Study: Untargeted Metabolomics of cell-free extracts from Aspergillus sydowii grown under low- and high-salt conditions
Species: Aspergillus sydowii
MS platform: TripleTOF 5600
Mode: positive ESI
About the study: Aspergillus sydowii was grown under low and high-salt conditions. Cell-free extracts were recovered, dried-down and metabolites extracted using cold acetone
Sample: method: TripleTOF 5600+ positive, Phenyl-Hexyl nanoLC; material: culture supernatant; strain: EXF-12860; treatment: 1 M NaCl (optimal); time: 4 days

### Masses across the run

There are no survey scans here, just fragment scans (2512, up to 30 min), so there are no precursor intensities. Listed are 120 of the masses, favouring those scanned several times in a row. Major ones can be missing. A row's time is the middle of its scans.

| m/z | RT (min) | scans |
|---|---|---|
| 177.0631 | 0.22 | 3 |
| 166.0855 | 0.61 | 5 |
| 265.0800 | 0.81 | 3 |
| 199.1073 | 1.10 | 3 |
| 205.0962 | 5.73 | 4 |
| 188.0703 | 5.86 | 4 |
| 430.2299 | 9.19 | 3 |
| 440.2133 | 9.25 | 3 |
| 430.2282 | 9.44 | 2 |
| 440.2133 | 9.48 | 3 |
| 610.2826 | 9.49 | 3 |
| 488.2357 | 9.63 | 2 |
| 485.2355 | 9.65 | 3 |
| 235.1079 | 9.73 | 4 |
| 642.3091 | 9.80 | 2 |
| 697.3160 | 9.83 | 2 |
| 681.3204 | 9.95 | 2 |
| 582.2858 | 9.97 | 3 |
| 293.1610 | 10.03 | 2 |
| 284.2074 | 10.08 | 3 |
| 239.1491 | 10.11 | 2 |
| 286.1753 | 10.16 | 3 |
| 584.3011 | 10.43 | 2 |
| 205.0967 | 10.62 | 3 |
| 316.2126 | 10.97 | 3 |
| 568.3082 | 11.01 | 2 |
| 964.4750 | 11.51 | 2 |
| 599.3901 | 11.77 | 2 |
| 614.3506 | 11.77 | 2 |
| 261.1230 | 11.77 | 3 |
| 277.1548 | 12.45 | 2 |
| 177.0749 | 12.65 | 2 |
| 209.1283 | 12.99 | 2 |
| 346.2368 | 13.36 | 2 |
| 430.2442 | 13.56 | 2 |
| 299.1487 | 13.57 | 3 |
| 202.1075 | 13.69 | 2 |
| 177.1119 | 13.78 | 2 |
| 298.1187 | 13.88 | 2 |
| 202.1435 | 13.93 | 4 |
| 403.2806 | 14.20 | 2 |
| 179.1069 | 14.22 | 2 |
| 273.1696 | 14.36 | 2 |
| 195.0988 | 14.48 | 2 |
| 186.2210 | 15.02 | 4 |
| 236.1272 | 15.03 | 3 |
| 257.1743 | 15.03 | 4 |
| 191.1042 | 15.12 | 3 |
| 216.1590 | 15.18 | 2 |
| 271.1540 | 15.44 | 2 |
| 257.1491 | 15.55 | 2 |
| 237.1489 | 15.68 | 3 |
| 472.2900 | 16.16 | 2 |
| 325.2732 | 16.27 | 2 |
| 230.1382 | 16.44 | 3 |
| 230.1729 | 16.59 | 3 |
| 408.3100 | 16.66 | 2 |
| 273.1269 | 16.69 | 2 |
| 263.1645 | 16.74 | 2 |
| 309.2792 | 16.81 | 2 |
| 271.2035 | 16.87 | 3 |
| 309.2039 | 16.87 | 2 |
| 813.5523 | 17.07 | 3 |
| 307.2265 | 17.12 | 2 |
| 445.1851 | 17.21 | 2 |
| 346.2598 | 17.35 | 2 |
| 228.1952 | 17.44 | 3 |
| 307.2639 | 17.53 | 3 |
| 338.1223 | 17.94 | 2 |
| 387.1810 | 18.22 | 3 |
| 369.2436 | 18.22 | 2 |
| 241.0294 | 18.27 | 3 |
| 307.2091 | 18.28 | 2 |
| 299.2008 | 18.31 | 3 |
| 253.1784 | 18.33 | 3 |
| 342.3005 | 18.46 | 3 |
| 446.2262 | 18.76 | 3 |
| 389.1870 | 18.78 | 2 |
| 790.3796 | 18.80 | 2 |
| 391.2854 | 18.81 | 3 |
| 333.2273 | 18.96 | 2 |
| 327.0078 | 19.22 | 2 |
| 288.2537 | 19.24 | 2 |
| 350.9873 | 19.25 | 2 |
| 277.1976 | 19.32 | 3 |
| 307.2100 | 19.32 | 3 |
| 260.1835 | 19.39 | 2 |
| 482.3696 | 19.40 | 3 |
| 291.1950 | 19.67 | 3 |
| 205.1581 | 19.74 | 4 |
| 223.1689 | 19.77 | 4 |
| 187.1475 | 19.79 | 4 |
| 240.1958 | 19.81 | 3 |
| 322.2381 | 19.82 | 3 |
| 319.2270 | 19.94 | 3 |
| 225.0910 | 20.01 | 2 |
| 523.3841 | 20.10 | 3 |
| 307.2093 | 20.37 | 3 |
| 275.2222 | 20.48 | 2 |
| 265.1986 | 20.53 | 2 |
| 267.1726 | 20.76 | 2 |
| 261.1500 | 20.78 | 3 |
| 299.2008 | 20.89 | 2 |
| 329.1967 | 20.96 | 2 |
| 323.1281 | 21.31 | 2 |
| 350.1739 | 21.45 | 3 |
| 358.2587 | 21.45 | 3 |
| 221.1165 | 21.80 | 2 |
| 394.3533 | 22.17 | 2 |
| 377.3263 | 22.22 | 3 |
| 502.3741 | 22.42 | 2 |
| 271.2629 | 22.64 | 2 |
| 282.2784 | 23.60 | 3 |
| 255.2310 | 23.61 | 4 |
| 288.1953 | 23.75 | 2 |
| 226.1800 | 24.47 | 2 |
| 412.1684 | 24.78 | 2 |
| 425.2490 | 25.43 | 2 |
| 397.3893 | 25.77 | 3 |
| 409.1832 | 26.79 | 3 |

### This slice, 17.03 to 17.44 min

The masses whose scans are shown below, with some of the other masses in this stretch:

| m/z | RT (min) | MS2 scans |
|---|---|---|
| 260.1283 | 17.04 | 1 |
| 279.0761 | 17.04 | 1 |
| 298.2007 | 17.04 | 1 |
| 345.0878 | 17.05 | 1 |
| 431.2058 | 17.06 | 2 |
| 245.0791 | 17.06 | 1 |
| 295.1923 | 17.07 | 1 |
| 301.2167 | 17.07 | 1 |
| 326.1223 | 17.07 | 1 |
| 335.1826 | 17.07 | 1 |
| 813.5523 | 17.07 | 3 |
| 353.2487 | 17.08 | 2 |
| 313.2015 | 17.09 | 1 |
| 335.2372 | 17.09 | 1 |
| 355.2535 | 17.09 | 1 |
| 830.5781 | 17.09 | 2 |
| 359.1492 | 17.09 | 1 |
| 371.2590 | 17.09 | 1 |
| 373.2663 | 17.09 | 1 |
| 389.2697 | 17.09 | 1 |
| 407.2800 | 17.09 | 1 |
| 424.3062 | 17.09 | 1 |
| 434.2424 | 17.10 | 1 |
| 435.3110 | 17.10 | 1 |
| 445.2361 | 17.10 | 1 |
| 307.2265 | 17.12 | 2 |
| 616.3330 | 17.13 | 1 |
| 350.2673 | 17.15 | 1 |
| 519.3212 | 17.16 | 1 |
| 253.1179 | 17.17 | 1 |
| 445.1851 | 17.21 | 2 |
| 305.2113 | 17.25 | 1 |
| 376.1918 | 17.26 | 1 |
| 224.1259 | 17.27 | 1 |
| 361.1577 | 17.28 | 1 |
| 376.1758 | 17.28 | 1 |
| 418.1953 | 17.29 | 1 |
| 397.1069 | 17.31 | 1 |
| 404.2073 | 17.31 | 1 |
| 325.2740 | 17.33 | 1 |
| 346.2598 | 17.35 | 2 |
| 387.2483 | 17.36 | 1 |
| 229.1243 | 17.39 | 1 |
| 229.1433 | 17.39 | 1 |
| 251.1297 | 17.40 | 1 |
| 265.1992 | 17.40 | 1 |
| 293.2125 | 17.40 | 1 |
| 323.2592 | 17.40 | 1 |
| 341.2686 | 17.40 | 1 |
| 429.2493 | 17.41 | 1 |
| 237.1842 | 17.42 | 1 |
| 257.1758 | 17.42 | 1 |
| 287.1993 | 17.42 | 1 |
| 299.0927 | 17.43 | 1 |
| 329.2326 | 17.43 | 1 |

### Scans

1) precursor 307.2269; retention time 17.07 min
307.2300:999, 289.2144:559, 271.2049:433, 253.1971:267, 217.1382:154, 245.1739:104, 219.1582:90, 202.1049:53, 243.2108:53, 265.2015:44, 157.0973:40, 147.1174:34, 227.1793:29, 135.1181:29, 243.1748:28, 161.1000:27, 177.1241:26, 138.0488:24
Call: Likely formula C19H30O3 ([M+H]+, ion C19H31O3+).
Annotated peaks:
307.2300 = C19H31O3+ precursor
289.2144 = C19H29O2+ (H2O lost)
271.2049 = C19H27O+ (2 H2O lost)
253.1971 = C19H25+ (3 H2O lost)
243.2108 = C18H27+ (CH2O2 + H2O lost)
243.1748 = C17H23O+
227.1793 = C17H23+
147.1174 = C11H15+
135.1181 = C10H15+

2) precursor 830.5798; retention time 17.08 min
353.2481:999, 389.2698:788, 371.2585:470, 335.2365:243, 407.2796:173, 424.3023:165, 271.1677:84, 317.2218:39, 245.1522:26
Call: [2M+NH4]+ of C24H38O5; best candidate, uncertain: 3-alpha-7-beta-12-keto, CC(CCC(=O)O)C1CCC2C3C(O)CC4CC(O)CCC4(C)C3CC(=O)C12C. Class: Steroids and steroid derivatives. Another ion of the same compound would help confirm this.
Annotated peaks:
407.2796 = C24H39O5+
389.2698 = C24H37O4+
371.2585 = C24H35O3+
353.2481 = C24H33O2+
335.2365 = C24H31O+
271.1677 = C18H23O2+

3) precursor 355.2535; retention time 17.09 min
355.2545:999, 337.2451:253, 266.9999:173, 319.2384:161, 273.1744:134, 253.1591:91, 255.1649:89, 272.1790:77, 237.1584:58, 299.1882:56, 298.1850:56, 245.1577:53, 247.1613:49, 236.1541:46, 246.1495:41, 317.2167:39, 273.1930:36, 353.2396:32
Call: Tentative composition C24H33O2+. What was isolated is the M+2 isotope of that ion.

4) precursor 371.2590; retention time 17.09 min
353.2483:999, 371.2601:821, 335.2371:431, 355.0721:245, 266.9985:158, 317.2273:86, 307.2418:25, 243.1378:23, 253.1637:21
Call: Elutes with scan 2, and the two masses fit one molecule, C24H38O5, as [2M+NH4]+ there and [M+H-2H2O]+ here. That would make the ion C24H35O3+.
Annotated peaks:
371.2601 = C24H35O3+ precursor
353.2483 = C24H33O2+ (H2O lost)
335.2371 = C24H31O+ (2 H2O lost)
317.2273 = C24H29+ (3 H2O lost)

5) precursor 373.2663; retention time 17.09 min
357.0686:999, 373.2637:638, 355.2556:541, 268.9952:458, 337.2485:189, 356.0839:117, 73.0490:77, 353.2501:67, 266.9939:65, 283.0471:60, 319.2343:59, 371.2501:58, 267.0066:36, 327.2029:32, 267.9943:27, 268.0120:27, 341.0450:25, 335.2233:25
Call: Tentative composition C24H35O3+. What was isolated is the M+2 isotope of that ion.

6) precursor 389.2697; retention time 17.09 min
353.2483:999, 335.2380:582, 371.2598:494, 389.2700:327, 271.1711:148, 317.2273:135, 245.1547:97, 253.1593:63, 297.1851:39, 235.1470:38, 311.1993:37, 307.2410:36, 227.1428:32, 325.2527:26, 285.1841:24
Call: Elutes with scan 2, and the two masses fit one molecule, C24H38O5, as [2M+NH4]+ there and [M+H-H2O]+ here. The ion is then C24H37O4+.
Annotated peaks:
389.2700 = C24H37O4+ precursor
371.2598 = C24H35O3+ (H2O lost)
353.2483 = C24H33O2+ (2 H2O lost)
335.2380 = C24H31O+ (3 H2O lost)
317.2273 = C24H29+
271.1711 = C18H23O2+
245.1547 = C16H21O2+

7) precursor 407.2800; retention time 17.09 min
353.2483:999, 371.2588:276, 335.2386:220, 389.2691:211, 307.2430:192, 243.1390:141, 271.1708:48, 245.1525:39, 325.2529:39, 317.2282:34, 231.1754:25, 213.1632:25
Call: Elutes with scan 2, and together they fit one molecule, C24H38O5, as [2M+NH4]+ there and [M+H]+ here. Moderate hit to 3-alpha-7-beta-12-keto, CC(CCC(=O)O)C1CCC2C3C(O)CC4CC(O)CCC4(C)C3CC(=O)C12C; C24H38O5 as [M+H]+. The formula is firmer than the structure. The isomer 7-Ketodeoxycholic acid (CC(CCC(=O)O)C1CCC2C3C(=O)CC4CC(O)CCC4(C)C3CC(O)C12C) fits about as well. Compound class: Lipids and lipid-like molecules / Steroids and steroid derivatives.
Annotated peaks:
389.2691 = C24H37O4+ (H2O lost)
371.2588 = C24H35O3+ (2 H2O lost)
353.2483 = C24H33O2+ (3 H2O lost)
335.2386 = C24H31O+
325.2529 = C23H33O+
317.2282 = C24H29+
307.2430 = C23H31+
245.1525 = C16H21O2+
231.1754 = C16H23O+
213.1632 = C16H21+

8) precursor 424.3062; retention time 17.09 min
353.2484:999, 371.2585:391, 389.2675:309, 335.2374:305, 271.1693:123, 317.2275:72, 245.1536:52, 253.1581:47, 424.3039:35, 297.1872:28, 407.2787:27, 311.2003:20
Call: Comes out with scan 2, and together they fit one molecule, C24H38O5, as [2M+NH4]+ there and [M+NH4]+ here. From this scan alone: [M+NH4]+ of C24H38O5; best candidate, uncertain: 7-Ketodeoxycholic acid, CC(CCC(=O)O)C1CCC2C3C(=O)CC4CC(O)CCC4(C)C3CC(O)C12C. Class: Steroids and steroid derivatives.
Ranked candidates for C24H38O5 [M+NH4]+:
7-Ketodeoxycholic acid, CC(CCC(=O)O)C1CCC2C3C(=O)CC4CC(O)CCC4(C)C3CC(O)C12C, p=0.64
something else, p=0.36
Annotated peaks:
424.3039 = C24H42NO5+ precursor
389.2675 = C24H37O4+ (H2O + NH3 lost)
371.2585 = C24H35O3+ (2 H2O + NH3 lost)
353.2484 = C24H33O2+
335.2374 = C24H31O+

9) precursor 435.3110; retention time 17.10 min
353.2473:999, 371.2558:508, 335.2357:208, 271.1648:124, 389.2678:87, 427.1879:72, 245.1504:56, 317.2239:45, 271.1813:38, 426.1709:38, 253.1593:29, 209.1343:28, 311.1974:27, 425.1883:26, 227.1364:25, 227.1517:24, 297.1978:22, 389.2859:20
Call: Likely formula C26H42O5 ([M+H]+, ion C26H43O5+). Class: Steroids and steroid derivatives.
Ranked candidates for C26H42O5 [M+H]+:
CCOC(=O)CCC(C)C1CCC2C3C(O)CC4CC(O)CCC4(C)C3CC(=O)C12C (in silico), p=0.19
something else, p=0.81
Annotated peaks:
389.2678 = C24H37O4+ (C2H6O lost)
371.2558 = C24H35O3+
353.2473 = C24H33O2+
335.2357 = C24H31O+
317.2239 = C24H29+

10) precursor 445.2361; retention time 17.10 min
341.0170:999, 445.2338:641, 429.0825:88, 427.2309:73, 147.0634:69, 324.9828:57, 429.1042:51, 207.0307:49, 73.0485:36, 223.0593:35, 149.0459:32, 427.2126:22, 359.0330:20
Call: Composition C24H38KO5+; not identified further. Another ion of the same compound would help confirm this.

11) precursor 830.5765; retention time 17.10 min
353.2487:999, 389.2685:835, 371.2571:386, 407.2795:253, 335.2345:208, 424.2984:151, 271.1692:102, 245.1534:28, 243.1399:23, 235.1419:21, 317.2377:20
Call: [2M+NH4]+ of C24H38O5; best candidate, uncertain: 3-alpha-7-beta-12-keto, CC(CCC(=O)O)C1CCC2C3C(O)CC4CC(O)CCC4(C)C3CC(=O)C12C. Class: Steroids and steroid derivatives. Another ion of the same compound would help confirm this.
Annotated peaks:
424.2984 = C31H38N+
407.2795 = C24H39O5+
389.2685 = C24H37O4+
371.2571 = C24H35O3+
353.2487 = C24H33O2+
335.2345 = C24H31O+
271.1692 = C18H23O2+

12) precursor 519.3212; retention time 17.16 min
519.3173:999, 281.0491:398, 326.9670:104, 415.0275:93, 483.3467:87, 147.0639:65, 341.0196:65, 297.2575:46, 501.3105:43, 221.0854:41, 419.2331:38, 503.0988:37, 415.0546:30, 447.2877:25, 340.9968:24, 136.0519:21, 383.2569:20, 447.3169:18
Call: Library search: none. Candidate ion formulas, none certain: C32H43N2O4+ 0.51; C25H48N2O7P+ 0.12. If right, neutral C32H42N2O4, [M+H]+. Assuming C32H43N2O4+: fragments: 501.3105 C32H41N2O3+, 447.2877 C30H39O3+, 383.2569 C25H35O3+, 297.2575 C22H33+, 147.0639 C6H11O4+. Mass differences fit H2O to 501.3105.

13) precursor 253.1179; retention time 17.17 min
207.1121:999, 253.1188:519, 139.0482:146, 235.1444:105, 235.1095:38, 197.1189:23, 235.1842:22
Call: Likely formula C12H16N2O4 ([M+H]+, ion C12H17N2O4+). Class: Carboxylic acids and derivatives.
Ranked candidates for C12H16N2O4 [M+H]+:
CC(C)CC(NC(=O)c1ncccc1O)C(=O)O (in silico), p=0.09
CC(C)CC(NC(=O)c1cccc(=O)[nH]1)C(=O)O, p=0.05
something else, p=0.86
Annotated peaks:
253.1188 = C12H17N2O4+ precursor
207.1121 = C11H15N2O2+ (CH2O2 lost)

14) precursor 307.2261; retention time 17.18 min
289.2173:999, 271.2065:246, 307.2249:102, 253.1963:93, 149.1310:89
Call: Likely formula C19H30O3 ([M+H]+, ion C19H31O3+).
Annotated peaks:
307.2249 = C19H31O3+ precursor
289.2173 = C19H29O2+ (H2O lost)
271.2065 = C19H27O+ (2 H2O lost)
253.1963 = C19H25+ (3 H2O lost)
149.1310 = C11H17+

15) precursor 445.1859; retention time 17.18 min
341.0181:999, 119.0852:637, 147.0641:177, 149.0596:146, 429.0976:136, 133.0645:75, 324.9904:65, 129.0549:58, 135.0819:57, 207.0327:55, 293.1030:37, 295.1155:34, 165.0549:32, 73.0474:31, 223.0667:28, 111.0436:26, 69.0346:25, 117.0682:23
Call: Reads as siloxane background ion.

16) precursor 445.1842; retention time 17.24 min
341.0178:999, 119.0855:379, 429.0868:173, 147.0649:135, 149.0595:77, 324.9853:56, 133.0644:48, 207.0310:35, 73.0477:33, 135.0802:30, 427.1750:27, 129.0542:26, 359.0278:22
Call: Reads as siloxane background ion.

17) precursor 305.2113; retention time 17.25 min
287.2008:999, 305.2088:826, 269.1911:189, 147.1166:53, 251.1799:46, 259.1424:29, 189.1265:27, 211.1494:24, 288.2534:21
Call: Likely formula C19H28O3 ([M+H]+, ion C19H29O3+).
Annotated peaks:
305.2088 = C19H29O3+ precursor
287.2008 = C19H27O2+ (H2O lost)
269.1911 = C19H25O+ (2 H2O lost)
251.1799 = C19H23+ (3 H2O lost)
147.1166 = C11H15+

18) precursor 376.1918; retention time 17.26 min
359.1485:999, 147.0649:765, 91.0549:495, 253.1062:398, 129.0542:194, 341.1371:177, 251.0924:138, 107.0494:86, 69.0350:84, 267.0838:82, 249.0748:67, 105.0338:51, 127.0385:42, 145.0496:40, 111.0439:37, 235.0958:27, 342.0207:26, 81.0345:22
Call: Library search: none. No formula scored well. Low-mass fragments fit 91.0549 C7H7+, 69.0350 C4H5O+. Possible markers: 91.0549 (benzyl or tropylium).

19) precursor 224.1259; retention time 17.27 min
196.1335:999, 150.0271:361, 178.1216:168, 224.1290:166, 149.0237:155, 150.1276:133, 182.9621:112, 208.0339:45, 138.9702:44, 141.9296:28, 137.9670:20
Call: Composition C12H18NO3+; not identified further.
Annotated peaks:
224.1290 = C12H18NO3+ precursor
196.1335 = C11H18NO2+ (CO lost)
178.1216 = C11H16NO+ (CH2O2 lost)
150.1276 = C10H16N+ (C2H2O3 lost)

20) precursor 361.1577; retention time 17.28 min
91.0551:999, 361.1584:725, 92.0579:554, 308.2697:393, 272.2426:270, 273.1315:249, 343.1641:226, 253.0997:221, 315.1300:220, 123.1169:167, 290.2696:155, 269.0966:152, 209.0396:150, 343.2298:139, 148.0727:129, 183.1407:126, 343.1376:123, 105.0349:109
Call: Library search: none. No formula scored well. Low-mass fragments fit 91.0551 C7H7+. Possible markers: 91.0551 (benzyl or tropylium).

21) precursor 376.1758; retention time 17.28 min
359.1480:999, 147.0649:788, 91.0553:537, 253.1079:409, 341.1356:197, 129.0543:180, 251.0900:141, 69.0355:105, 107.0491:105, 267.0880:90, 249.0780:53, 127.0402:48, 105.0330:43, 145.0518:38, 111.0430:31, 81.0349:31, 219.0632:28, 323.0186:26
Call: Likely formula C20H22O6 ([M+NH4]+, ion C20H26NO6+).
Ranked candidates for C20H22O6 [M+NH4]+:
OCC(O)C1OC(c2ccccc2)OC2COC(c3ccccc3)OC21, p=0.16
OCC1OC(c2ccccc2)OC2COC(c3ccccc3)OC2C1O, p=0.06
OCC1OC(c2ccccc2)OCC2OC(c3ccccc3)OC2C1O, p=0.05
OC1COC(c2ccccc2)OCC2OC(c3ccccc3)OC2C1O, p=0.05
OCC1OC(c2ccccc2)OC2C(CO)OC(c3ccccc3)OC12, p=0.04
something else, p=0.64
Annotated peaks:
359.1480 = C20H23O6+ (NH3 lost)
341.1356 = C20H21O5+ (H2O + NH3 lost)
267.0880 = C13H15O6+
253.1079 = C13H17O5+
251.0900 = C13H15O5+
249.0780 = C13H13O5+
147.0649 = C6H11O4+
129.0543 = C6H9O3+
127.0402 = C6H7O3+
107.0491 = C7H7O+
105.0330 = C7H5O+
91.0553 = C7H7+

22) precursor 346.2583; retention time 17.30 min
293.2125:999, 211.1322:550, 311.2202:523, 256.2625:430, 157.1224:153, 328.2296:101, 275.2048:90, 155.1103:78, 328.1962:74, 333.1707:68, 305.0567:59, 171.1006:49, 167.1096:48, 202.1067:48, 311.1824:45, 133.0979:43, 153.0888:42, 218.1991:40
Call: Tentative composition C18H36NO5+.
Annotated peaks:
311.2202 = C18H31O4+ (H2O + NH3 lost)
293.2125 = C18H29O3+ (2 H2O + NH3 lost)
256.2625 = C16H34NO+ (C2H2O4 lost)
202.1067 = C9H16NO4+
171.1006 = C9H15O3+
157.1224 = C9H17O2+

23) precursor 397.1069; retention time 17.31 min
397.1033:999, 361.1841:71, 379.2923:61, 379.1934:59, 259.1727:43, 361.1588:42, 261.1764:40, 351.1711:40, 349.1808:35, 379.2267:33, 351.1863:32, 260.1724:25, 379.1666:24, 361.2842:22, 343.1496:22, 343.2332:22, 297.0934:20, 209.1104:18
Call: Appears at about the same time as scan 21, and together they fit one molecule, C20H22O6, as [M+NH4]+ there and [M+K]+ here. The ion is then C20H22KO6+.

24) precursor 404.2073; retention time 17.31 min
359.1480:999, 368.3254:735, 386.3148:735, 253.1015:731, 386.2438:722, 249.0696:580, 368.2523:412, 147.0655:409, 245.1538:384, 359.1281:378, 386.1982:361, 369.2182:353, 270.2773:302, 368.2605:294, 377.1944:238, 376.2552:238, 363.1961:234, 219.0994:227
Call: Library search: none. No formula scored well. Mass differences fit H2O to 386.1982, HCN to 377.1944, C2H7N to 359.1480.

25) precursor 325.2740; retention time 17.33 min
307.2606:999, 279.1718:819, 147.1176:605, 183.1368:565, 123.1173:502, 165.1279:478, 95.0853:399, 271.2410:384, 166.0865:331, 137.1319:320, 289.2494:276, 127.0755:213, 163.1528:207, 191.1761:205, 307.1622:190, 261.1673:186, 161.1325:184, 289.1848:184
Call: Composition C20H37O3+; not identified further.
Annotated peaks:
307.2606 = C20H35O2+ (H2O lost)
271.2410 = C20H31+ (3 H2O lost)
183.1368 = C11H19O2+
165.1279 = C11H17O+
161.1325 = C12H17+
147.1176 = C11H15+
137.1319 = C10H17+
127.0755 = C7H11O2+
123.1173 = C9H15+
95.0853 = C7H11+

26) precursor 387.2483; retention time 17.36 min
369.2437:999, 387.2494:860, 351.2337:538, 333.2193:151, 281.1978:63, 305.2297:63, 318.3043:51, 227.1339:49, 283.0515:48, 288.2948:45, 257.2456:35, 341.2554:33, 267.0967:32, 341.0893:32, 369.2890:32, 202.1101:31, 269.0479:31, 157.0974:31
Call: Tentatively Bufalin, CC12CCC(O)CC1CCC1C2CCC2(C)C(c3ccc(=O)oc3)CCC12O or a related isomer (C24H34O4, [M+H]+). Class: Steroids and steroid derivatives.
Ranked candidates:
Bufalin, CC12CCC(O)CC1CCC1C2CCC2(C)C(c3ccc(=O)oc3)CCC12O as [M+H]+, p=0.36
12alpha-hydroxy-3-oxochola-4,6-dien-24-oate, CC(CCC(=O)O)C1CCC2C3C=CC4=CC(=O)CCC4(C)C3CC(O)C12C as [M+H]+, p=0.14
3alpha,12alpha-Dihydroxy-6-oxo-5beta-chol-7-en-24-oic Acid, CC(CCC(=O)O)C1CCC2C3=CC(=O)C4CC(O)CCC4(C)C3CC(O)C21C as [M+H-H2O]+, p=0.10
something else, p=0.40
Annotated peaks:
387.2494 = C24H35O4+ precursor
369.2437 = C24H33O3+ (H2O lost)
351.2337 = C24H31O2+ (2 H2O lost)
333.2193 = C24H29O+ (3 H2O lost)
305.2297 = C23H29+

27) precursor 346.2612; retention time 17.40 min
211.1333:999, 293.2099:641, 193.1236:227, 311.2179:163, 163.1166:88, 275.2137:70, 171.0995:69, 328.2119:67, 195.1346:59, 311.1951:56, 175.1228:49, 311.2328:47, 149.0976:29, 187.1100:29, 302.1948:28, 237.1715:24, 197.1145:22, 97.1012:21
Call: Tentative composition C18H36NO5+. This scan alone may not settle the call. Much of the strong signal is not assigned to this ion.

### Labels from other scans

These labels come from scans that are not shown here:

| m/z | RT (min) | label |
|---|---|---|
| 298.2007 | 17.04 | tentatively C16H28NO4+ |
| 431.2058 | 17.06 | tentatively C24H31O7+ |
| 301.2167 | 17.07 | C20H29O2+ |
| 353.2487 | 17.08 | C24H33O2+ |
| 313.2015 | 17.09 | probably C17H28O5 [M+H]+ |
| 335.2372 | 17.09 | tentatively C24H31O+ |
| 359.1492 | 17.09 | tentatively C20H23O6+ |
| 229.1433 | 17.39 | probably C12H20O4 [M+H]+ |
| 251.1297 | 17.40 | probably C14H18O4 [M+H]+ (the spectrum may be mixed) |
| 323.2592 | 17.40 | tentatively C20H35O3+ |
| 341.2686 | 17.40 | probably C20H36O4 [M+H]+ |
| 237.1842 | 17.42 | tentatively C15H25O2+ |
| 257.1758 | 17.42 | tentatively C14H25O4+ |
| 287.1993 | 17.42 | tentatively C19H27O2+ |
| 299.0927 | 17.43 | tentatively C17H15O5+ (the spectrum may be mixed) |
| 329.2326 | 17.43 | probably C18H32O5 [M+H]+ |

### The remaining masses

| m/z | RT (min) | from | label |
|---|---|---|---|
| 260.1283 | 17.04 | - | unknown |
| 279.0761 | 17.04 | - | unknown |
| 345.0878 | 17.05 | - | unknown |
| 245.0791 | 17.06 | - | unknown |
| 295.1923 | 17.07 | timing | probably [M+H-H2O]+ of the molecule that gives 313.2015 (C17H28O5) |
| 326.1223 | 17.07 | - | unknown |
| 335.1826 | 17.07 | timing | probably [M+Na]+ of the molecule that gives 313.2015 (C17H28O5) |
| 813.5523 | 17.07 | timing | probably [2M+H]+ of the molecule that gives 407.2800 (tentatively 3-alpha-7-beta-12-keto or an isomer) |
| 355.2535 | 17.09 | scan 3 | perhaps an isotope peak of C24H33O2+ |
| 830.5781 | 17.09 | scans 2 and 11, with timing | probably [2M+NH4]+ of the molecule that gives 407.2800 (tentatively 3-alpha-7-beta-12-keto or an isomer) |
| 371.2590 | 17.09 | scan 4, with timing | probably [M+H-2H2O]+ of the molecule that gives 407.2800 (tentatively 3-alpha-7-beta-12-keto or an isomer) |
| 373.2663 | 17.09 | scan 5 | perhaps an isotope peak of C24H35O3+ |
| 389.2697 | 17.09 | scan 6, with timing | probably [M+H-H2O]+ of the molecule that gives 407.2800 (tentatively 3-alpha-7-beta-12-keto or an isomer) |
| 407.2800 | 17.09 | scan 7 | tentatively 3-alpha-7-beta-12-keto or an isomer, C24H38O5 [M+H]+ |
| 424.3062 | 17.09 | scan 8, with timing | tentatively 7-Ketodeoxycholic acid, C24H38O5 [M+NH4]+, though it may just be [M+NH4]+ of the molecule that gives 407.2800 (tentatively 3-alpha-7-beta-12-keto or an isomer) |
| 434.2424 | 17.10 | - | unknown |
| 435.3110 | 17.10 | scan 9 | probably C26H42O5 [M+H]+ |
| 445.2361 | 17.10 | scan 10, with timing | probably [M+K]+ of the molecule that gives 407.2800 (tentatively 3-alpha-7-beta-12-keto or an isomer) |
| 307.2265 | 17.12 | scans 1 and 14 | probably C19H30O3 [M+H]+ |
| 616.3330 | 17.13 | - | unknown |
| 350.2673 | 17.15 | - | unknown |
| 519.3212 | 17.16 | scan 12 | unknown |
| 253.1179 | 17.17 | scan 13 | probably C12H16N2O4 [M+H]+ |
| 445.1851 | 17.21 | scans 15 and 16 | probably a siloxane background ion |
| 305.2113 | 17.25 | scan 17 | probably C19H28O3 [M+H]+ |
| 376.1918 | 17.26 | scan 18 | unknown |
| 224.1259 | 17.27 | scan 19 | C12H18NO3+ |
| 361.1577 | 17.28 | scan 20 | unknown |
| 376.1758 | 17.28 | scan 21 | probably C20H22O6 [M+NH4]+ |
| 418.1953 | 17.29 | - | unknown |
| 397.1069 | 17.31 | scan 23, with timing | probably [M+K]+ of the molecule that gives 376.1758 (C20H22O6) |
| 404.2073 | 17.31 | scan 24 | unknown |
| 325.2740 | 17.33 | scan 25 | C20H37O3+ |
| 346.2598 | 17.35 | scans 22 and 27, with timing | probably [M+NH4]+ of the molecule that gives 329.2326 (C18H32O5) |
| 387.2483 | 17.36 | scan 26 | tentatively Bufalin or an isomer, C24H34O4 [M+H]+ |
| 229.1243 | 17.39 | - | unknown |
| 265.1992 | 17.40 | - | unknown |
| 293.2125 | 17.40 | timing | probably [M+H-2H2O]+ of the molecule that gives 329.2326 (C18H32O5) |
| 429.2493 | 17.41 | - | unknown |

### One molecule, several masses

- At 17.09 min, 3 masses probably come from one molecule, C17H28O5: 313.2015 [M+H]+, 335.1826 [M+Na]+ and 295.1923 [M+H-H2O]+.
- At 17.09 min, 6 masses probably come from one molecule, tentatively 3-alpha-7-beta-12-keto or an isomer (C24H38O5): 407.2800 [M+H]+, 445.2361 [M+K]+, 389.2697 [M+H-H2O]+, 371.2590 [M+H-2H2O]+, 813.5523 [2M+H]+ and 830.5781 [2M+NH4]+.
- At 17.28 min, 2 masses probably come from one molecule, C20H22O6: 376.1758 [M+NH4]+ and 397.1069 [M+K]+.
- At 17.43 min, 3 masses probably come from one molecule, C18H32O5: 329.2326 [M+H]+, 346.2598 [M+NH4]+ and 293.2125 [M+H-2H2O]+.